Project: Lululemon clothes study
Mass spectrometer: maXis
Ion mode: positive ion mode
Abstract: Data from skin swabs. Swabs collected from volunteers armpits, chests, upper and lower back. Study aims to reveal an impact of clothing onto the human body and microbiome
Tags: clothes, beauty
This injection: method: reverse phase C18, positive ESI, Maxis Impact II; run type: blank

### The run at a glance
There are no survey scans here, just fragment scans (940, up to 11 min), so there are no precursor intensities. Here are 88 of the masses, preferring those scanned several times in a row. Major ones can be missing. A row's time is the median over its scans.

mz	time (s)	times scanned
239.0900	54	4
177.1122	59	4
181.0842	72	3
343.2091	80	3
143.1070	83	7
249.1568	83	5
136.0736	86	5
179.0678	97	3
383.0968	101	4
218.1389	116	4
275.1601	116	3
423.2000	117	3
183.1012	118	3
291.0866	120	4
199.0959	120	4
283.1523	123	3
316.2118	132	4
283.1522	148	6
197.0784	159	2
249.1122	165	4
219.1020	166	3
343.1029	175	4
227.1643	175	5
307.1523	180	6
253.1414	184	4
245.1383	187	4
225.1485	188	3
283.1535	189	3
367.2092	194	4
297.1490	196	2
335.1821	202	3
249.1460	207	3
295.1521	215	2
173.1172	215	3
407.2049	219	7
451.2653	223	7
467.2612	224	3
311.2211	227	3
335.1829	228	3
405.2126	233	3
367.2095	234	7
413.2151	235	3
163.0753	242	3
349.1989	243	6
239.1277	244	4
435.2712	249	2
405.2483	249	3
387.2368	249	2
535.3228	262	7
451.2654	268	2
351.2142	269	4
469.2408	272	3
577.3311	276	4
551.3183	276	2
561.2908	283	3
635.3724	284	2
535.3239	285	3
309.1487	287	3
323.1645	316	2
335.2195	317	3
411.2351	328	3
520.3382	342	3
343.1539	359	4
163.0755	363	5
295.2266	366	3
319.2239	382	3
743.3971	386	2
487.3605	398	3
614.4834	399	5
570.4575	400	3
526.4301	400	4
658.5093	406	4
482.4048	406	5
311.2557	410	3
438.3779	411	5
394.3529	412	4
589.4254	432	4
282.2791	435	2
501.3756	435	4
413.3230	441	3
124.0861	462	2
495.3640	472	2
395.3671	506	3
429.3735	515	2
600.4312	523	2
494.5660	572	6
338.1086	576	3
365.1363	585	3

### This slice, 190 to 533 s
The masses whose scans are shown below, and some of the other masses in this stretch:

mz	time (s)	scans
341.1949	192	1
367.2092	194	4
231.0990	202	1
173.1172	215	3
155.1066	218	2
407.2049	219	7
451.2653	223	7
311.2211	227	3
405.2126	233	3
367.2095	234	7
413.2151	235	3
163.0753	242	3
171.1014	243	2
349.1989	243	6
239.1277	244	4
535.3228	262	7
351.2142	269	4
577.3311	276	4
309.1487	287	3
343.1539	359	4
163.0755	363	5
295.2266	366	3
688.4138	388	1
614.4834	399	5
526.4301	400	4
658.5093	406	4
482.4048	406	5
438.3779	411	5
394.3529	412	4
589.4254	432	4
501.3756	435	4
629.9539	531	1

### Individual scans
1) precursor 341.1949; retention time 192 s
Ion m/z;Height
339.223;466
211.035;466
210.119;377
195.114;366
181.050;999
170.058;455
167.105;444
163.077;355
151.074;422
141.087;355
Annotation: Ion formula probably C18H29O6+. This spectrum alone may not be enough to confirm it. Some main peaks are unassigned, so the spectrum may be mixed.

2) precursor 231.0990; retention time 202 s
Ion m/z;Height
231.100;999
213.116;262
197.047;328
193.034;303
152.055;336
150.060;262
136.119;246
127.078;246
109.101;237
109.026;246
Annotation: Ion formula C12H16NaO3+; adduct and structure open. This ion alone may not settle the call. Some main peaks are unassigned, so the spectrum may be mixed.

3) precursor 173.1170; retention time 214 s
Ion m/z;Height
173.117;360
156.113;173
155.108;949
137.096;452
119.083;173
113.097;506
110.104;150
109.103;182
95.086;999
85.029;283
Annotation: Ion formula C9H17O3+; adduct and structure open.
Assigned peaks: 85.029: C4H5O2+ loss of C5H12O | 95.086: C7H11+ loss of C2H6O3 | 109.103: C8H13+ loss of CH2O2 + H2O | 113.097: C7H13O+ loss of C2H4O2 | 137.096: C9H13O+ loss of 2 H2O | 155.108: C9H15O2+ loss of H2O | 173.117: precursor

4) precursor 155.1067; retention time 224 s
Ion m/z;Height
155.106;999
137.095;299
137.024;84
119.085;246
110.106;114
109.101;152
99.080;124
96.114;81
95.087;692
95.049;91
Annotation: C9H15O2+; most likely C9H14O2 as [M+H]+. No structure assigned. Likely class: Lactones.
Assigned peaks: 95.049: C6H7O+ loss of C3H8O | 95.087: C7H11+ loss of C2H4O2 | 99.080: C6H11O+ loss of C3H4O | 109.101: C8H13+ loss of CH2O2 | 119.085: C9H11+ loss of 2 H2O | 137.095: C9H13O+ loss of H2O | 155.106: precursor
Possible structures for C9H14O2 [M+H]+ (probability): 0.17 Octahydrocoumarin, trans-(-)-, O=C1CCC2CCCCC2O1 | 0.17 5-pent-1-enyloxolan-2-one, CCCC=CC1CCC(=O)O1 | 0.05 5-(3-methylbut-1-enyl)oxolan-2-one, CC(C)C=CC1CCC(=O)O1 | 0.03 5-(2,2-dimethylcyclopropyl)oxolan-2-one, CC1(C)CC1C1CCC(=O)O1 | 0.58 not listed

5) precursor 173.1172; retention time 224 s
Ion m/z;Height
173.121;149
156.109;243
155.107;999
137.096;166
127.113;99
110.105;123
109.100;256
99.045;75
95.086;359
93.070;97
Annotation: C9H17O3+; most likely C9H16O3 as [M+H]+. No structure assigned.
Assigned peaks: 93.070: C7H9+ | 95.086: C7H11+ loss of C2H6O3 | 99.045: C5H7O2+ loss of C4H10O | 109.100: C8H13+ loss of CH2O2 + H2O | 127.113: C8H15O+ loss of CH2O2 | 137.096: C9H13O+ loss of 2 H2O | 155.107: C9H15O2+ loss of H2O
Possible structures for C9H16O3 [M+H]+ (probability): 0.20 4-oxononanoic acid, CCCCCC(=O)CCC(=O)O | 0.06 6-(2-hydroxybutyl)oxan-2-one, CCC(O)CC1CCCC(=O)O1 | 0.74 not listed

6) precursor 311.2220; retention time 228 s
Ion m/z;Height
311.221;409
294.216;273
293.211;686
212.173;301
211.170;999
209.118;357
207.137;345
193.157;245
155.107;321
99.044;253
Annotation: Ion formula probably C18H31O4+.
Assigned peaks: 99.044: C5H7O2+ | 155.107: C9H15O2+ loss of C9H16O2 | 193.157: C13H21O+ loss of C5H10O3 | 207.137: C13H19O2+ loss of C5H12O2 | 209.118: C12H17O3+ loss of C6H14O | 211.170: C13H23O2+ loss of C5H8O2 | 293.211: C18H29O3+ loss of H2O | 311.221: precursor

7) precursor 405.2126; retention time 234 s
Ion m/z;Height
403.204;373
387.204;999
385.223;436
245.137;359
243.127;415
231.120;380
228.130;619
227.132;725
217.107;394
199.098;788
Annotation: Formula only (level 4): C23H27F3N2O, [M+H]+.
Assigned peaks: 231.120: C15H16FO+ loss of C8H12F2N2 | 243.127: C15H16FN2+ loss of C8H12F2O | 387.204: C23H26F3N2+ loss of H2O

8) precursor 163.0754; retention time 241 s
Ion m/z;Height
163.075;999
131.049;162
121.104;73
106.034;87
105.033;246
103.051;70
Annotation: C10H11O2+; most likely C10H10O2 as [M+H]+. No structure assigned.
Assigned peaks: 105.033: C7H5O+ loss of C3H6O | 131.049: C9H7O+ loss of CH4O | 163.075: precursor
Possible structures for C10H10O2 [M+H]+ (probability): 0.30 2-Methoxy-4-allylidene-2,5-cyclohexadiene-1-one, C=CC=C1C=CC(=O)C(OC)=C1 | 0.05 2-benzylidene-3-methoxyoxirane, COC1OC1=Cc1ccccc1 | 0.04 Benzoylacetone, CC(=O)CC(=O)c1ccccc1 | 0.61 not listed

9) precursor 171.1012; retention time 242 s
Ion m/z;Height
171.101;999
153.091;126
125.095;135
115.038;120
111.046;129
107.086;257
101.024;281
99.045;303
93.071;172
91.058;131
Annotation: Ion formula C9H15O3+; adduct and structure open.
Assigned peaks: 93.071: C7H9+ loss of C2H6O3 | 99.045: C5H7O2+ loss of C4H8O | 101.024: C4H5O3+ loss of C5H10 | 107.086: C8H11+ loss of CH2O2 + H2O | 111.046: C6H7O2+ loss of C3H8O | 115.038: C5H7O3+ loss of C4H8 | 125.095: C8H13O+ loss of CH2O2 | 153.091: C9H13O2+ loss of H2O | 171.101: precursor

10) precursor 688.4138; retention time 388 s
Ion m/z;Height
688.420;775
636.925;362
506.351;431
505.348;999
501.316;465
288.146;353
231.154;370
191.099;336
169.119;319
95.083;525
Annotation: Probably PC 25:1;O2, C33H64NO10P, as [M+Na]+. This ion alone may not settle the call.
Assigned peaks: 169.119: C8H18NaO2+ | 688.420: precursor

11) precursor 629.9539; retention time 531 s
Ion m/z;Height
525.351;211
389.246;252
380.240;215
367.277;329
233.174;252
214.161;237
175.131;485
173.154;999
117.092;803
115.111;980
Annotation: No annotation.

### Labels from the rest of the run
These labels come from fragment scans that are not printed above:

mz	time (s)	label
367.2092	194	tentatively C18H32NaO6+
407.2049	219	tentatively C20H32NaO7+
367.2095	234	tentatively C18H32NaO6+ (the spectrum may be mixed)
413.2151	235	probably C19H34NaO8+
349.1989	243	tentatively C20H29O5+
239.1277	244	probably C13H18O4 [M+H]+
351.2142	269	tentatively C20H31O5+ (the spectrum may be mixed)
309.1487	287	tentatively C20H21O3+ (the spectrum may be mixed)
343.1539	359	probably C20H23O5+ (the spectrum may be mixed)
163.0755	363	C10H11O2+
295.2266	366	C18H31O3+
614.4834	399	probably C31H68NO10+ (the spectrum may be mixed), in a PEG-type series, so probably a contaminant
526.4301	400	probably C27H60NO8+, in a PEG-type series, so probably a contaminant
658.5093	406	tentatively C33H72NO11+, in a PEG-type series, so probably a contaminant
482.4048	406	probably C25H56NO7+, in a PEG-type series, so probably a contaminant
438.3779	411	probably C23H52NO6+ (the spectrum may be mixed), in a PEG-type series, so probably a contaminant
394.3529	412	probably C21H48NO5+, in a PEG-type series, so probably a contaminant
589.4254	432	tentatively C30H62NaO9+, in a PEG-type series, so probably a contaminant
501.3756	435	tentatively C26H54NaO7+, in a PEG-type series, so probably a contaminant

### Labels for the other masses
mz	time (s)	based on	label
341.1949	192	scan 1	tentatively C18H29O6+ (the spectrum may be mixed)
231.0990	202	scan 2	probably C12H16NaO3+ (the spectrum may be mixed)
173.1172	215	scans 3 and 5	probably C9H16O3 [M+H]+
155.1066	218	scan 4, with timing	probably [M+H-H2O]+ of the molecule that gives 173.1172 (C9H16O3)
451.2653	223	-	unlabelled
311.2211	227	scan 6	tentatively C18H31O4+
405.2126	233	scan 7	probably C23H27F3N2O [M+H]+
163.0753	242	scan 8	probably C10H10O2 [M+H]+
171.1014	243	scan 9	C9H15O3+
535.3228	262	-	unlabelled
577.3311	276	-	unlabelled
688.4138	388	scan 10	likely PC 25:1;O2, C33H64NO10P [M+Na]+
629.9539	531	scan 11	unlabelled

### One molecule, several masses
- At 215 s, 2 masses probably come from one molecule, C9H16O3: 173.1172 [M+H]+ and 155.1066 [M+H-H2O]+.